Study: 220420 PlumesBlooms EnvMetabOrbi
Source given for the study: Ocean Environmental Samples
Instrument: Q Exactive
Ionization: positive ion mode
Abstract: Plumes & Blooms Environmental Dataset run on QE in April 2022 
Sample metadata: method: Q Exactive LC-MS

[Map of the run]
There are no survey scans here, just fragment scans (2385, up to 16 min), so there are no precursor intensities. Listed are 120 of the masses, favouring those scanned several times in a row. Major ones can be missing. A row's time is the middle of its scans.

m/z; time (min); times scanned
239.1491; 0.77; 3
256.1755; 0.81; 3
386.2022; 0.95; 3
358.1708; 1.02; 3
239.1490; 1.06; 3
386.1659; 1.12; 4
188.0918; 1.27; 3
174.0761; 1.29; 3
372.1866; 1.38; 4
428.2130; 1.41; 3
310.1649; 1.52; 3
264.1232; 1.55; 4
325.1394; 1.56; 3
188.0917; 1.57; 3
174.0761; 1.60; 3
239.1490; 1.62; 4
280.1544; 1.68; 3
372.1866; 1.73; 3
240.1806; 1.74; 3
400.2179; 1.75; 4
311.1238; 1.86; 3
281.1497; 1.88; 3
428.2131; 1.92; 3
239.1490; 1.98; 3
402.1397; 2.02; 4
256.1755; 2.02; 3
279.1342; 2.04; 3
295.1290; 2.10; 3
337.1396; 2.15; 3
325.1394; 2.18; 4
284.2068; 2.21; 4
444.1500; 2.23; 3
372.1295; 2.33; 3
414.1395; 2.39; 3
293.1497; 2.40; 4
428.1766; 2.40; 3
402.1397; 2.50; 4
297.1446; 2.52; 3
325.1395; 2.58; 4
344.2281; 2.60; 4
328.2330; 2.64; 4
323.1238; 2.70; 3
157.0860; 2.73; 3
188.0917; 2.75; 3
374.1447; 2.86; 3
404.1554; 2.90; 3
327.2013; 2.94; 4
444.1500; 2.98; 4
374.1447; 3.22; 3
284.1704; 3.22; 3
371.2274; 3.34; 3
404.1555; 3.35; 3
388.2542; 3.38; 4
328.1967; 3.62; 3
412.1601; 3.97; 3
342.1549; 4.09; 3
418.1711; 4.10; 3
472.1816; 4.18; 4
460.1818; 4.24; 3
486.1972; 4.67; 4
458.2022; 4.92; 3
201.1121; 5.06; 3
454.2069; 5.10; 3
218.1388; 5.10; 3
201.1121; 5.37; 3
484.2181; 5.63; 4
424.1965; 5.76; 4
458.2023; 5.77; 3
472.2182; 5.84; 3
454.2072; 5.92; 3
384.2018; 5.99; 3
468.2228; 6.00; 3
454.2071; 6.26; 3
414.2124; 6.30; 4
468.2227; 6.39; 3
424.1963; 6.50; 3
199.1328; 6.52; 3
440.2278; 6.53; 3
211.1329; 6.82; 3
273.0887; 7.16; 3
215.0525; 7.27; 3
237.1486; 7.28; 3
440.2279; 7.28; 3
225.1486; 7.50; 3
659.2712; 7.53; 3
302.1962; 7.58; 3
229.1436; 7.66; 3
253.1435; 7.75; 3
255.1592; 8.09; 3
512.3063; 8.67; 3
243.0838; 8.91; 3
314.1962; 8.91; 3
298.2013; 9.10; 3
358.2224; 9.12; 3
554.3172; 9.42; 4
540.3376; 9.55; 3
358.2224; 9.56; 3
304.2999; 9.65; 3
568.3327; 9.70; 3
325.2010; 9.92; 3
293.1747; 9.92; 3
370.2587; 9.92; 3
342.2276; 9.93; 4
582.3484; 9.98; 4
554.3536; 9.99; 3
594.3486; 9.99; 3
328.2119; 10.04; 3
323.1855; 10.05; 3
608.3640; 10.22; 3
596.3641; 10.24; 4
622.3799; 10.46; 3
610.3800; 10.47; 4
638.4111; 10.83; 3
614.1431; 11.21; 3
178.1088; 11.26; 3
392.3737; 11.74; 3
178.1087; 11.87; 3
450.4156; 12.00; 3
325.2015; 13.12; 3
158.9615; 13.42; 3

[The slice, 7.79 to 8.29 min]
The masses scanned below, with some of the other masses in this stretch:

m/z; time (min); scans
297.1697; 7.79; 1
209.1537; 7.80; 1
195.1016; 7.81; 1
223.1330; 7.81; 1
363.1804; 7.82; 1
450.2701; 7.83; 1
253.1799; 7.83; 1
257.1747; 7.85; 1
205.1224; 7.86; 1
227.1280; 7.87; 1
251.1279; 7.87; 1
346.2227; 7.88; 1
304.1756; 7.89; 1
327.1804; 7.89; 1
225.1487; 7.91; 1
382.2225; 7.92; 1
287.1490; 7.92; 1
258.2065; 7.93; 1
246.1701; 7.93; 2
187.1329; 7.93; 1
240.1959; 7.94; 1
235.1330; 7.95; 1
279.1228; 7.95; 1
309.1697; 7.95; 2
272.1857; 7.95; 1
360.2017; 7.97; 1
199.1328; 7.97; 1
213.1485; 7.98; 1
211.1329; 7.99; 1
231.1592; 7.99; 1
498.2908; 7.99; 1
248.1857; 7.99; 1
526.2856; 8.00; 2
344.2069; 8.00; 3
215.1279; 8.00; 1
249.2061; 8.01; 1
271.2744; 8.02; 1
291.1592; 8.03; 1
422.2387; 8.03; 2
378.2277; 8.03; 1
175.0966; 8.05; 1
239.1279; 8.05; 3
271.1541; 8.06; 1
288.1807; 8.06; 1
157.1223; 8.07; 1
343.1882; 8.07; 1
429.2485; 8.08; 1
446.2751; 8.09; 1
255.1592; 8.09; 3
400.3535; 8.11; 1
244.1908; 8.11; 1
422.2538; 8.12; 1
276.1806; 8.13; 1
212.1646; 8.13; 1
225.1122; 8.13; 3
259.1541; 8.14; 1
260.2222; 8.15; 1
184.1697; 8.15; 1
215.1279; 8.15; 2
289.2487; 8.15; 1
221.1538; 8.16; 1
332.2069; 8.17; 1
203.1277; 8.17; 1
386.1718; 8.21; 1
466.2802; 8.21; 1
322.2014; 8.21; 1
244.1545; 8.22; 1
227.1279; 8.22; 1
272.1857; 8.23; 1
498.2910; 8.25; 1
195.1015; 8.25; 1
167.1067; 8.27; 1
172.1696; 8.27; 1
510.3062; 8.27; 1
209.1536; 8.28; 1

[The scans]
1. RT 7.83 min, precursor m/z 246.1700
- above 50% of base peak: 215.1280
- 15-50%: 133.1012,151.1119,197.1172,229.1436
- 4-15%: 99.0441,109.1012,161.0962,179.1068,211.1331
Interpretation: The ion is C12H24NO4+.
Fragment ions:
- 99.0441 C5H7O2+
- 109.1012 C8H13+
- 133.1012 C10H13+
- 151.1119 C10H15O+
- 161.0962 C11H13O+
- 179.1068 C11H15O2+
- 197.1172 C11H17O3+
- 211.1331 C12H19O3+
- 215.1280 C11H19O4+
- 229.1436 C12H21O4+

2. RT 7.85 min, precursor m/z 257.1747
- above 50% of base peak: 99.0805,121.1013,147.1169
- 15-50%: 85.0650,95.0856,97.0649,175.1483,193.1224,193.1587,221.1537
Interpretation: The ion is C14H25O4+.
Fragment ions:
- 85.0650 C5H9O+
- 95.0856 C7H11+
- 97.0649 C6H9O+
- 99.0805 C6H11O+
- 121.1013 C9H13+
- 147.1169 C11H15+
- 175.1483 C13H19+
- 193.1224 C12H17O2+
- 193.1587 C13H21O+
- 221.1537 C14H21O2+

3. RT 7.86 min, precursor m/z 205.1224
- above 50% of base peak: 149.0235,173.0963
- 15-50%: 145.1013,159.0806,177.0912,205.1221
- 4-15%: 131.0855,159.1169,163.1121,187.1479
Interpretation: The ion is C13H17O2+.
Fragment ions:
- 131.0855 C10H11+
- 145.1013 C11H13+
- 159.0806 C11H11O+
- 159.1169 C12H15+
- 163.1121 C11H15O+
- 173.0963 C12H13O+
- 177.0912 C11H13O2+
- 205.1221 precursor

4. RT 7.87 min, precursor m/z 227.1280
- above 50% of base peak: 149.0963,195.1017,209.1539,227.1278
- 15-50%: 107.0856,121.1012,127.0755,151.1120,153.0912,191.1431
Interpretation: Ion C12H19O4+, likely [M+H]+ of C12H18O4; structure open. A better scan would help confirm this.
Fragment ions:
- 107.0856 C8H11+
- 121.1012 C9H13+
- 127.0755 C7H11O2+
- 149.0963 C10H13O+
- 151.1120 C10H15O+
- 153.0912 C9H13O2+
- 195.1017 C11H15O3+
- 227.1278 precursor

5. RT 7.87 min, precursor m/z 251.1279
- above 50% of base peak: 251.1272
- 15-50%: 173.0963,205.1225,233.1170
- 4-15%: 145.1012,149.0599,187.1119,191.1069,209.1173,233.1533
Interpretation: Ion C14H19O4+, likely [M+H]+ of C14H18O4; structure open.
Fragment ions:
- 145.1012 C11H13+
- 149.0599 C9H9O2+
- 173.0963 C12H13O+
- 187.1119 C13H15O+
- 191.1069 C12H15O2+
- 205.1225 C13H17O2+
- 209.1173 C12H17O3+
- 233.1170 C14H17O3+
- 251.1272 precursor

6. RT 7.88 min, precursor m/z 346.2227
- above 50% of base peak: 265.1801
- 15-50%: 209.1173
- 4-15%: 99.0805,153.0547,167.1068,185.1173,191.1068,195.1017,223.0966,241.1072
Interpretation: Ion C17H32NO6+, likely [M+NH4]+ of C17H28O6; structure open.
Fragment ions:
- 99.0805 C6H11O+
- 153.0547 C8H9O3+
- 167.1068 C10H15O2+
- 185.1173 C10H17O3+
- 265.1801 C16H25O3+

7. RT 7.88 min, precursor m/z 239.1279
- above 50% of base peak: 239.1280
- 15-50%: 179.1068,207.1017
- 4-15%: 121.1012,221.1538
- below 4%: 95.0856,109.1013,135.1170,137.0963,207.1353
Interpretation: Ion C13H19O4+, likely [M+H]+ of C13H18O4; structure open.
Fragment ions:
- 95.0856 C7H11+
- 109.1013 C8H13+
- 121.1012 C9H13+
- 135.1170 C10H15+
- 137.0963 C9H13O+
- 179.1068 C11H15O2+
- 207.1017 C12H15O3+
- 239.1280 precursor

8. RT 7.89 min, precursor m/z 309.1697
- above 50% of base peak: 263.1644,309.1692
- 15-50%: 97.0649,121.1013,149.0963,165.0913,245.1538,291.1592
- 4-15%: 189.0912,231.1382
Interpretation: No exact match. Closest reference: artemisinin, CC1CCC2C(C)C(=O)OC3OC4(C)CCC1C32OO4 ([M+H-H2O]+ 265.1434), shifted by +44.0262 (+C2H4O). Ion formula C17H25O5+. The formula is firmer than the structure.
Fragment ions:
- 97.0649 C6H9O+
- 121.1013 C9H13+
- 149.0963 C10H13O+
- 165.0913 C10H13O2+
- 189.0912 C12H13O2+
- 231.1382 C15H19O2+
- 245.1538 C16H21O2+
- 263.1644 C16H23O3+
- 291.1592 C17H23O4+
- 309.1692 precursor

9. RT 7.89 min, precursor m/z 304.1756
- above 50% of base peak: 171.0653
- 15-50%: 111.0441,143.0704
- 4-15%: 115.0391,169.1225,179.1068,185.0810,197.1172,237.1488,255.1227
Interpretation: Ion C14H26NO6+, likely [M+NH4]+ of C14H22O6; structure open.
Fragment ions:
- 111.0441 C6H7O2+
- 115.0391 C5H7O3+
- 143.0704 C7H11O3+
- 169.1225 C10H17O2+
- 171.0653 C8H11O4+
- 179.1068 C11H15O2+
- 185.0810 C9H13O4+
- 197.1172 C11H17O3+
- 255.1227 C13H19O5+

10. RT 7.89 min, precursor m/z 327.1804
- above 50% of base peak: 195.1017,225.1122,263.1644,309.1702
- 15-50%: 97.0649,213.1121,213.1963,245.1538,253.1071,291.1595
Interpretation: Ion C17H27O6+, likely [M+H]+ of C17H26O6; structure open.
Fragment ions:
- 97.0649 C6H9O+
- 195.1017 C11H15O3+
- 213.1121 C11H17O4+
- 225.1122 C12H17O4+
- 245.1538 C16H21O2+
- 253.1071 C13H17O5+
- 263.1644 C16H23O3+
- 291.1595 C17H23O4+
- 309.1702 C17H25O5+

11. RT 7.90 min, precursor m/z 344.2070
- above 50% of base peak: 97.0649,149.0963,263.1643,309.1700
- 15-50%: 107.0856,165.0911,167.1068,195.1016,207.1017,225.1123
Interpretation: Ion C17H30NO6+, likely [M+NH4]+ of C17H26O6; structure open.
Fragment ions:
- 97.0649 C6H9O+
- 107.0856 C8H11+
- 149.0963 C10H13O+
- 165.0911 C10H13O2+
- 167.1068 C10H15O2+
- 195.1016 C11H15O3+
- 225.1123 C12H17O4+
- 263.1643 C16H23O3+
- 309.1700 C17H25O5+

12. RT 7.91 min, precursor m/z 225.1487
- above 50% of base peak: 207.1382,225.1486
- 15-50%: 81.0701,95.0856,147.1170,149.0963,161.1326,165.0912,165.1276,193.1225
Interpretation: The ion is C13H21O3+.
Fragment ions:
- 81.0701 C6H9+
- 95.0856 C7H11+
- 147.1170 C11H15+
- 149.0963 C10H13O+
- 161.1326 C12H17+
- 165.0912 C10H13O2+
- 165.1276 C11H17O+
- 193.1225 C12H17O2+
- 207.1382 C13H19O2+
- 225.1486 precursor

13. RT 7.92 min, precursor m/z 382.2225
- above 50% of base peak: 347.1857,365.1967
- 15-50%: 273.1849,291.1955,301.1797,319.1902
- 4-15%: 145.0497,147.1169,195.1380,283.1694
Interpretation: Ion C20H32NO6+, likely [M+NH4]+ of C20H28O6; structure open.
Fragment ions:
- 145.0497 C6H9O4+
- 147.1169 C11H15+
- 195.1380 C12H19O2+
- 273.1849 C18H25O2+
- 283.1694 C19H23O2+
- 291.1955 C18H27O3+
- 301.1797 C19H25O3+
- 319.1902 C19H27O4+
- 347.1857 C20H27O5+
- 365.1967 C20H29O6+

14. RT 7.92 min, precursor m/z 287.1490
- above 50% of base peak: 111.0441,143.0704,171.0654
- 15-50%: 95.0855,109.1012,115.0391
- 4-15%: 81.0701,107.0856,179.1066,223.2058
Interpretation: Elutes with scan 9, and the two masses fit one molecule, C14H22O6, as [M+NH4]+ there and [M+H]+ here. Tentatively CCC(C)(C(=O)CC1C(=O)OC(C)(O)C1C)C(=O)OC or a related isomer (C14H22O6, [M+H]+).
Fragment ions:
- 81.0701 C6H9+
- 95.0855 C7H11+
- 107.0856 C8H11+
- 109.1012 C8H13+
- 111.0441 C6H7O2+
- 115.0391 C5H7O3+
- 143.0704 C7H11O3+
- 171.0654 C8H11O4+
- 179.1066 C11H15O2+

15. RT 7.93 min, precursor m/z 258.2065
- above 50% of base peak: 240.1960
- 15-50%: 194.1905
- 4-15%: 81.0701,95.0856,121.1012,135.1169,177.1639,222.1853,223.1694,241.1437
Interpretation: Ion C14H28NO3+, likely [M+H]+ of C14H27NO3; structure open. Likely class: Fatty Acyls.
Possible structures for C14H27NO3 [M+H]+ (probability):
- 14-amino-14-oxotetradecanoic acid, NC(=O)CCCCCCCCCCCCC(=O)O (in silico) 0.12
- 14-amino-7-oxotetradecanoic acid, NCCCCCCCC(=O)CCCCCC(=O)O 0.06
- not listed 0.82
Fragment ions:
- 81.0701 C6H9+
- 95.0856 C7H11+
- 121.1012 C9H13+
- 135.1169 C10H15+
- 177.1639 C13H21+
- 194.1905 C13H24N+
- 222.1853 C14H24NO+
- 223.1694 C14H23O2+
- 240.1960 C14H26NO2+

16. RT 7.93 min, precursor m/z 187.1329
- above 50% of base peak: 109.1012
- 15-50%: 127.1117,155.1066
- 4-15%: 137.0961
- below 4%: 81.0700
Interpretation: The ion is C10H19O3+.
Fragment ions:
- 109.1012 C8H13+
- 127.1117 C8H15O+
- 137.0961 C9H13O+
- 155.1066 C9H15O2+

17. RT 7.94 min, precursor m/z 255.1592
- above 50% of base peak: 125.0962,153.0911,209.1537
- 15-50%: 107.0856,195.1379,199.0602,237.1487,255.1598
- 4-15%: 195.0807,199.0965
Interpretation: The ion is C14H23O4+.
Fragment ions:
- 107.0856 C8H11+
- 125.0962 C8H13O+
- 153.0911 C9H13O2+
- 195.1379 C12H19O2+
- 199.0965 C10H15O4+
- 209.1537 C13H21O2+
- 237.1487 C14H21O3+
- 255.1598 precursor

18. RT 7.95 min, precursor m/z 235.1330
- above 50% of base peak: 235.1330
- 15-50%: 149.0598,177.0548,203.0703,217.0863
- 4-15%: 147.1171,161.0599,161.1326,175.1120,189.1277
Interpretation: The ion is C14H19O3+.
Possible structures for C14H18O3 [M+H]+ (probability):
- CC1(C)CC2CC(C=O)=C3COC(=O)CC32C1 0.11
- CC(C)=CCC1C(C)=CCC2C(=O)OC(=O)C21 0.05
- C=C1C(C)CCC2C(C)C(=O)C3C(=O)OCC132 0.03
- not listed 0.81
Fragment ions:
- 147.1171 C11H15+
- 149.0598 C9H9O2+
- 161.0599 C10H9O2+
- 161.1326 C12H17+
- 175.1120 C12H15O+
- 177.0548 C10H9O3+
- 189.1277 C13H17O+
- 235.1330 precursor

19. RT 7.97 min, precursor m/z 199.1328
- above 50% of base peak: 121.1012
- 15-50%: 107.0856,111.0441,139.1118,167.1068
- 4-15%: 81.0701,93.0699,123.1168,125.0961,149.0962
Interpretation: Level 3: related to the [M+H]+ ion of Methyl jasmonate, CCC=CCC1C(=O)CCC1CC(=O)OC, with -C2H2 (-26.0157 Da). That gives C11H18O3 ([M+H]+). The formula is firmer than the structure.
Fragment ions:
- 81.0701 C6H9+
- 93.0699 C7H9+
- 107.0856 C8H11+
- 111.0441 C6H7O2+
- 121.1012 C9H13+
- 123.1168 C9H15+
- 125.0961 C8H13O+
- 139.1118 C9H15O+
- 149.0962 C10H13O+
- 167.1068 C10H15O2+

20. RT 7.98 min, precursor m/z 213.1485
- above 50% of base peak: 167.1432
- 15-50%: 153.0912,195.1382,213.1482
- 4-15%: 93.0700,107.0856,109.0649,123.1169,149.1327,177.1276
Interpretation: The ion is C12H21O3+.
Fragment ions:
- 93.0700 C7H9+
- 107.0856 C8H11+
- 109.0649 C7H9O+
- 123.1169 C9H15+
- 149.1327 C11H17+
- 153.0912 C9H13O2+
- 167.1432 C11H19O+
- 177.1276 C12H17O+
- 195.1382 C12H19O2+
- 213.1482 precursor

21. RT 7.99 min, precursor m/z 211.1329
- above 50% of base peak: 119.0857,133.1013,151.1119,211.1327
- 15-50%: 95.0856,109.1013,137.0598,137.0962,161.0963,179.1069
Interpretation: The ion is C12H19O3+.
Fragment ions:
- 95.0856 C7H11+
- 109.1013 C8H13+
- 119.0857 C9H11+
- 133.1013 C10H13+
- 137.0598 C8H9O2+
- 137.0962 C9H13O+
- 151.1119 C10H15O+
- 161.0963 C11H13O+
- 179.1069 C11H15O2+
- 211.1327 precursor

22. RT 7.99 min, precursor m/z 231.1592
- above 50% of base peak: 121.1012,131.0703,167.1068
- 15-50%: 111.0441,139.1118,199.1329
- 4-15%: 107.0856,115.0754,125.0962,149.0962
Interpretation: Ion C12H23O4+, likely [M+H]+ of C12H22O4; structure open.
Fragment ions:
- 107.0856 C8H11+
- 111.0441 C6H7O2+
- 115.0754 C6H11O2+
- 121.1012 C9H13+
- 125.0962 C8H13O+
- 131.0703 C6H11O3+
- 139.1118 C9H15O+
- 149.0962 C10H13O+
- 167.1068 C10H15O2+
- 199.1329 C11H19O3+

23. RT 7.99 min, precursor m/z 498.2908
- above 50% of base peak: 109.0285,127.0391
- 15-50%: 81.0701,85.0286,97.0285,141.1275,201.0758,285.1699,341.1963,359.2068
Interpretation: Ion formula probably C22H44NO11+.
Fragment ions:
- 81.0701 C6H9+
- 85.0286 C4H5O2+
- 97.0285 C5H5O2+
- 109.0285 C6H5O2+
- 127.0391 C6H7O3+
- 141.1275 C9H17O+
- 201.0758 C9H13O5+

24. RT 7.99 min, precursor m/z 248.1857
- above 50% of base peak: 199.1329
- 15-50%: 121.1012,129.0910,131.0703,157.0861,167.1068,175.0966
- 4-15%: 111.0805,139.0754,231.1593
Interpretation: Elutes with scan 22, and together they fit one molecule, C12H22O4, as [M+H]+ there and [M+NH4]+ here. The ion is then C12H26NO4+.
Fragment ions:
- 111.0805 C7H11O+
- 121.1012 C9H13+
- 129.0910 C7H13O2+
- 131.0703 C6H11O3+
- 167.1068 C10H15O2+
- 175.0966 C8H15O4+
- 199.1329 C11H19O3+
- 231.1593 C12H23O4+

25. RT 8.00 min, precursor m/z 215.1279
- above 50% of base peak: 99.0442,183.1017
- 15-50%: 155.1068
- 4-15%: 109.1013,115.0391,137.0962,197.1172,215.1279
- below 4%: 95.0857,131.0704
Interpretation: The ion is C11H19O4+. Likely class: Keto acids and derivatives.
Fragment ions:
- 99.0442 C5H7O2+
- 109.1013 C8H13+
- 115.0391 C5H7O3+
- 137.0962 C9H13O+
- 155.1068 C9H15O2+
- 183.1017 C10H15O3+
- 197.1172 C11H17O3+
- 215.1279 precursor

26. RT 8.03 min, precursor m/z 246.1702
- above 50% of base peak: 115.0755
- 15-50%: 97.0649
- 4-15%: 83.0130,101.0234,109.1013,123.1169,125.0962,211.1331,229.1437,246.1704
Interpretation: The ion is C12H24NO4+.
Fragment ions:
- 83.0130 C4H3O2+
- 97.0649 C6H9O+
- 101.0234 C4H5O3+
- 109.1013 C8H13+
- 115.0755 C6H11O2+
- 123.1169 C9H15+
- 125.0962 C8H13O+
- 211.1331 C12H19O3+
- 229.1437 C12H21O4+
- 246.1704 precursor

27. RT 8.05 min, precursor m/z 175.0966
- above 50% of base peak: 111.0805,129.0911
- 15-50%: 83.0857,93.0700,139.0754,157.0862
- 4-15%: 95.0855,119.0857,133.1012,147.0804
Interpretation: Ion formula probably C8H15O4+. The call may need more than this one scan.
Fragment ions:
- 83.0857 C6H11+
- 93.0700 C7H9+
- 95.0855 C7H11+
- 111.0805 C7H11O+
- 129.0911 C7H13O2+
- 139.0754 C8H11O2+
- 157.0862 C8H13O3+

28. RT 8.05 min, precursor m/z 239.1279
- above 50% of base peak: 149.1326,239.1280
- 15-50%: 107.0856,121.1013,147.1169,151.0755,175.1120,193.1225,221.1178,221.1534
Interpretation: The ion is C13H19O4+.
Fragment ions:
- 107.0856 C8H11+
- 121.1013 C9H13+
- 147.1169 C11H15+
- 149.1326 C11H17+
- 151.0755 C9H11O2+
- 175.1120 C12H15O+
- 193.1225 C12H17O2+
- 221.1178 C13H17O3+
- 239.1280 precursor

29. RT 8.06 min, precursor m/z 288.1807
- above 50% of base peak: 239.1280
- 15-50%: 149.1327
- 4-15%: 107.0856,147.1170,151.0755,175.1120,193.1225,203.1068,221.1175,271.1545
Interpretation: The ion is C14H26NO5+.
Fragment ions:
- 107.0856 C8H11+
- 147.1170 C11H15+
- 149.1327 C11H17+
- 151.0755 C9H11O2+
- 175.1120 C12H15O+
- 193.1225 C12H17O2+
- 203.1068 C13H15O2+
- 221.1175 C13H17O3+
- 239.1280 C13H19O4+
- 271.1545 C14H23O5+

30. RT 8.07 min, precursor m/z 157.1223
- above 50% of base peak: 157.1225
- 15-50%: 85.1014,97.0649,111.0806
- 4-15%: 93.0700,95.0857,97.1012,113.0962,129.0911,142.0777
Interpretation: The ion is C9H17O2+.
Fragment ions:
- 85.1014 C6H13+
- 93.0700 C7H9+
- 95.0857 C7H11+
- 97.0649 C6H9O+
- 97.1012 C7H13+
- 111.0806 C7H11O+
- 113.0962 C7H13O+
- 129.0911 C7H13O2+
- 157.1225 precursor

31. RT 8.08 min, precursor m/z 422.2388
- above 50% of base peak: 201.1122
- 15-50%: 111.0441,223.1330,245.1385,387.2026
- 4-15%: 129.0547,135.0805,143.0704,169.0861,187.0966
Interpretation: Ion C19H36NO9+, likely [M+NH4]+ of C19H32O9; structure open.
Fragment ions:
- 111.0441 C6H7O2+
- 129.0547 C6H9O3+
- 135.0805 C9H11O+
- 143.0704 C7H11O3+
- 169.0861 C9H13O3+
- 187.0966 C9H15O4+
- 201.1122 C10H17O4+
- 223.1330 C13H19O3+
- 245.1385 C12H21O5+
- 387.2026 C19H31O8+

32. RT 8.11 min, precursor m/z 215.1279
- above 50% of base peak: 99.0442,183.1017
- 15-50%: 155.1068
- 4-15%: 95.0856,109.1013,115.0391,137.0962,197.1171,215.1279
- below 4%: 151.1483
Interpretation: The ion is C11H19O4+. Likely class: Keto acids and derivatives.
Fragment ions:
- 95.0856 C7H11+
- 99.0442 C5H7O2+
- 109.1013 C8H13+
- 115.0391 C5H7O3+
- 137.0962 C9H13O+
- 155.1068 C9H15O2+
- 183.1017 C10H15O3+
- 197.1171 C11H17O3+
- 215.1279 precursor

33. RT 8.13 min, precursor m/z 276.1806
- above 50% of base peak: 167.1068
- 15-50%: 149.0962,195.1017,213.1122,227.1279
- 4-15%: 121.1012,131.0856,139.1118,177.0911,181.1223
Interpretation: The ion is C13H26NO5+.
Fragment ions:
- 121.1012 C9H13+
- 131.0856 C10H11+
- 139.1118 C9H15O+
- 149.0962 C10H13O+
- 167.1068 C10H15O2+
- 177.0911 C11H13O2+
- 181.1223 C11H17O2+
- 195.1017 C11H15O3+
- 213.1122 C11H17O4+
- 227.1279 C12H19O4+

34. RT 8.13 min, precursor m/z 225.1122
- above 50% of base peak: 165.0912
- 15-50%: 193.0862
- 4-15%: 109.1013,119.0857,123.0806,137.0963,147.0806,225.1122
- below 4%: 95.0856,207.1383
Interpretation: Ion C12H17O4+, likely [M+H]+ of C12H16O4; structure open.
Possible structures for C12H16O4 [M+H]+ (probability):
- COC(=O)C12CCC(C)(C(=O)C1=O)C2(C)C 0.13
- CC(=O)OC1CC2C(=O)C(=O)C1(C)C2(C)C 0.13
- methyl 5-methyl-2,6-dioxobicyclo[3.3.1]nonane-1-carboxylate, COC(=O)C12CCC(=O)C(C)(CCC1=O)C2 0.12
- C=C(C)C1(C(=O)OC)CCC(=O)C(C)C1=O 0.09
- not listed 0.53
Fragment ions:
- 109.1013 C8H13+
- 119.0857 C9H11+
- 123.0806 C8H11O+
- 137.0963 C9H13O+
- 147.0806 C10H11O+
- 165.0912 C10H13O2+
- 193.0862 C11H13O3+
- 225.1122 precursor

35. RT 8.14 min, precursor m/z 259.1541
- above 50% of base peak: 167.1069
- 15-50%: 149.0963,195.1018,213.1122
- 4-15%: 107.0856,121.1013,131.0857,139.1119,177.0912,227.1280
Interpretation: Tentatively dimethyl 4-oxoundecanedioate, COC(=O)CCCCCCC(=O)CCC(=O)OC or a related isomer (C13H22O5, [M+H]+).
Possible structures for C13H22O5 [M+H]+ (probability):
- dimethyl 4-oxoundecanedioate, COC(=O)CCCCCCC(=O)CCC(=O)OC 0.14
- not listed 0.86
Fragment ions:
- 107.0856 C8H11+
- 121.1013 C9H13+
- 131.0857 C10H11+
- 139.1119 C9H15O+
- 149.0963 C10H13O+
- 167.1069 C10H15O2+
- 177.0912 C11H13O2+
- 195.1018 C11H15O3+
- 213.1122 C11H17O4+
- 227.1280 C12H19O4+

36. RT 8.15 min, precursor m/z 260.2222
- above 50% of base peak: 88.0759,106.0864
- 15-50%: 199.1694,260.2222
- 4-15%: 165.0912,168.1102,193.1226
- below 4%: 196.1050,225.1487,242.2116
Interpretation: Likely N,N-bis(2-hydroxyethyl)decanamide, CCCCCCCCCC(=O)N(CCO)CCO (C14H29NO3, [M+H]+). Likely class: Fatty Acyls.
Possible structures for C14H29NO3 [M+H]+ (probability):
- N,N-bis(2-hydroxyethyl)decanamide, CCCCCCCCCC(=O)N(CCO)CCO 0.75
- not listed 0.25
Fragment ions:
- 88.0759 C4H10NO+
- 106.0864 C4H12NO2+ (piece *N(CCO)CCO)
- 199.1694 C12H23O2+
- 260.2222 precursor

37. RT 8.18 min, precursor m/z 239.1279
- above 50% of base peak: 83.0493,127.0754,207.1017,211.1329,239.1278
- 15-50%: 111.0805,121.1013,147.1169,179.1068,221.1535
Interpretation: The ion is C13H19O4+.
Fragment ions:
- 83.0493 C5H7O+
- 111.0805 C7H11O+
- 121.1013 C9H13+
- 127.0754 C7H11O2+
- 147.1169 C11H15+
- 179.1068 C11H15O2+
- 207.1017 C12H15O3+
- 211.1329 C12H19O3+
- 239.1278 precursor

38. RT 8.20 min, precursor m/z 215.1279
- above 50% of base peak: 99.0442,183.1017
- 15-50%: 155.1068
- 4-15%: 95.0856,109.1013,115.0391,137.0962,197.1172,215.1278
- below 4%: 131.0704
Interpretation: The ion is C11H19O4+. Likely class: Keto acids and derivatives.
Fragment ions:
- 95.0856 C7H11+
- 99.0442 C5H7O2+
- 109.1013 C8H13+
- 115.0391 C5H7O3+
- 137.0962 C9H13O+
- 155.1068 C9H15O2+
- 183.1017 C10H15O3+
- 197.1172 C11H17O3+
- 215.1278 precursor

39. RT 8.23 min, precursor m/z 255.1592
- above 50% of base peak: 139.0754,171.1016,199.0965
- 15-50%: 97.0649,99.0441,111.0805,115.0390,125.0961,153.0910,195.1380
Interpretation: The ion is C14H23O4+.
Fragment ions:
- 97.0649 C6H9O+
- 99.0441 C5H7O2+
- 111.0805 C7H11O+
- 115.0390 C5H7O3+
- 125.0961 C8H13O+
- 139.0754 C8H11O2+
- 153.0910 C9H13O2+
- 171.1016 C9H15O3+
- 195.1380 C12H19O2+
- 199.0965 C10H15O4+

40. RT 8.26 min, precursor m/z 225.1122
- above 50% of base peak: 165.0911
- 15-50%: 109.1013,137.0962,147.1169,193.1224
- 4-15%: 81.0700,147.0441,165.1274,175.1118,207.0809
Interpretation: The ion is C12H17O4+.
Fragment ions:
- 81.0700 C6H9+
- 109.1013 C8H13+
- 137.0962 C9H13O+
- 147.0441 C9H7O2+
- 147.1169 C11H15+
- 165.0911 C10H13O2+

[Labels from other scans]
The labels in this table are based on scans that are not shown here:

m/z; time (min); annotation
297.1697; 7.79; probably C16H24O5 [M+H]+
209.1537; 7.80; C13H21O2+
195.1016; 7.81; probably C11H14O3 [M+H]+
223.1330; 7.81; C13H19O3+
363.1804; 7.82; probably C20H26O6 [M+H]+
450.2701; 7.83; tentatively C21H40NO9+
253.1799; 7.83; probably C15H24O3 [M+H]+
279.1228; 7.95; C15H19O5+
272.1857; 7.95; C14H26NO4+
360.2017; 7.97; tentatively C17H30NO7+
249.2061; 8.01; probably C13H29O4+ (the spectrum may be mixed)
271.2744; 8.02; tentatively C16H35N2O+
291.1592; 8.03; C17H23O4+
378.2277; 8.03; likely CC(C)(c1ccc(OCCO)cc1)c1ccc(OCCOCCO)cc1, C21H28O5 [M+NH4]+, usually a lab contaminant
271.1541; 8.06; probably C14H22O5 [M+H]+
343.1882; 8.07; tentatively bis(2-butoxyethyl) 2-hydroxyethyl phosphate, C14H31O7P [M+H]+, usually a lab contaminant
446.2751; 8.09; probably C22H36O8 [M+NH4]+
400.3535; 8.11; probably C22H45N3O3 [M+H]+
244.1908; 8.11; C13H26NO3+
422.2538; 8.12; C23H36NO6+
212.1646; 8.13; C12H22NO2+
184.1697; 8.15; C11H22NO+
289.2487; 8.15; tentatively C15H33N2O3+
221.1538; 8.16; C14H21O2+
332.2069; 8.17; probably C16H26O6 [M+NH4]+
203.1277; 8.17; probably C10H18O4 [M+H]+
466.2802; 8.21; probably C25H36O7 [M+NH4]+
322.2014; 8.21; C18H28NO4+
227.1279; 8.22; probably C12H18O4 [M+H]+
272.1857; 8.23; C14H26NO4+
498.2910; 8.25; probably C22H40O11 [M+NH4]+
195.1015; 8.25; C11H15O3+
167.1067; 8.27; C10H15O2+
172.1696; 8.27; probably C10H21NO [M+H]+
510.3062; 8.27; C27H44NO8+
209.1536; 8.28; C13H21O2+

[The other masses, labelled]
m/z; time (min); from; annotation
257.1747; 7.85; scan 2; C14H25O4+
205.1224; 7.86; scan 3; C13H17O2+
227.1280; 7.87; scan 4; probably C12H18O4 [M+H]+
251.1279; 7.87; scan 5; probably C14H18O4 [M+H]+
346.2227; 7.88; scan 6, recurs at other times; probably C17H28O6 [M+NH4]+ (perhaps background, or a peak's tail)
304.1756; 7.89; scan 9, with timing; probably [M+NH4]+ of the molecule that gives 287.1490 (tentatively CCC(C)(C(=O)CC1C(=O)OC(C)(O)C1C)C(=O)OC or an isomer)
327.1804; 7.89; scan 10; probably C17H26O6 [M+H]+
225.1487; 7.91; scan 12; C13H21O3+
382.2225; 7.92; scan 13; probably C20H28O6 [M+NH4]+
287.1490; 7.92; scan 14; tentatively CCC(C)(C(=O)CC1C(=O)OC(C)(O)C1C)C(=O)OC or an isomer, C14H22O6 [M+H]+
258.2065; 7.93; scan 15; probably C14H27NO3 [M+H]+
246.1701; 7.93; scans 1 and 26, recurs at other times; C12H24NO4+ (perhaps background, or a peak's tail)
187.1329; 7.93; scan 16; C10H19O3+
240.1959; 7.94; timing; probably [M+H-H2O]+ of the molecule that gives 258.2065 (C14H27NO3)
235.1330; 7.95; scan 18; C14H19O3+
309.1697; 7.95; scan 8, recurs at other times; C17H25O5+ (perhaps background, or a peak's tail)
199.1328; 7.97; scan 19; probably C11H18O3 [M+H]+
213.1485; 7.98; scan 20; C12H21O3+
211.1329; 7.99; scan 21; C12H19O3+
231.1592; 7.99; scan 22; probably C12H22O4 [M+H]+
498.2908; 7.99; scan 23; tentatively C22H44NO11+
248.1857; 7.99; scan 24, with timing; probably [M+NH4]+ of the molecule that gives 231.1592 (C12H22O4)
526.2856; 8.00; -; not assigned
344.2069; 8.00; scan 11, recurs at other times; probably C17H26O6 [M+NH4]+ (perhaps background, or a peak's tail)
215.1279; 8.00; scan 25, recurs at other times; C11H19O4+ (perhaps background, or a peak's tail)
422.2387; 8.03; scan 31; probably C19H32O9 [M+NH4]+
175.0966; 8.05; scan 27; tentatively C8H15O4+
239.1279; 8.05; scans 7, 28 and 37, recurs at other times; probably C13H18O4 [M+H]+ (perhaps background, or a peak's tail)
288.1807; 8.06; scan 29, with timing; probably [M+NH4]+ of the molecule that gives 271.1541 (C14H22O5)
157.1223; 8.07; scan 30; C9H17O2+
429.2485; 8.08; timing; probably [M+H]+ of the molecule that gives 446.2751 (C22H36O8)
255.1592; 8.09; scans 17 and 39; C14H23O4+
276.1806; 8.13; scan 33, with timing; probably [M+NH4]+ of the molecule that gives 259.1541 (tentatively dimethyl 4-oxoundecanedioate or an isomer)
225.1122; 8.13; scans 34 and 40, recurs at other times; probably C12H16O4 [M+H]+ (perhaps background, or a peak's tail)
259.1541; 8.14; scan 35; tentatively dimethyl 4-oxoundecanedioate or an isomer, C13H22O5 [M+H]+
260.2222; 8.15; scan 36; likely N,N-bis(2-hydroxyethyl)decanamide, C14H29NO3 [M+H]+, usually a lab contaminant
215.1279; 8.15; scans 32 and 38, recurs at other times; C11H19O4+ (perhaps background, or a peak's tail)
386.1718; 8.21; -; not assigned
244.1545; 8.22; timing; probably [M+NH4]+ of the molecule that gives 227.1279 (C12H18O4)

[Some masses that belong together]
- At 7.92 min, 2 masses probably come from one molecule, tentatively CCC(C)(C(=O)CC1C(=O)OC(C)(O)C1C)C(=O)OC or an isomer (C14H22O6): 287.1490 [M+H]+ and 304.1756 [M+NH4]+.
- At 7.93 min, 2 masses probably come from one molecule, C14H27NO3: 258.2065 [M+H]+ and 240.1959 [M+H-H2O]+.
- At 7.99 min, 2 masses probably come from one molecule, C12H22O4: 231.1592 [M+H]+ and 248.1857 [M+NH4]+.
- At 8.06 min, 2 masses probably come from one molecule, C14H22O5: 271.1541 [M+H]+ and 288.1807 [M+NH4]+.
- At 8.09 min, 2 masses probably come from one molecule, C22H36O8: 446.2751 [M+NH4]+ and 429.2485 [M+H]+.
- At 8.14 min, 2 masses probably come from one molecule, tentatively dimethyl 4-oxoundecanedioate or an isomer (C13H22O5): 259.1541 [M+H]+ and 276.1806 [M+NH4]+.
- At 8.22 min, 2 masses probably come from one molecule, C12H18O4: 227.1279 [M+H]+ and 244.1545 [M+NH4]+.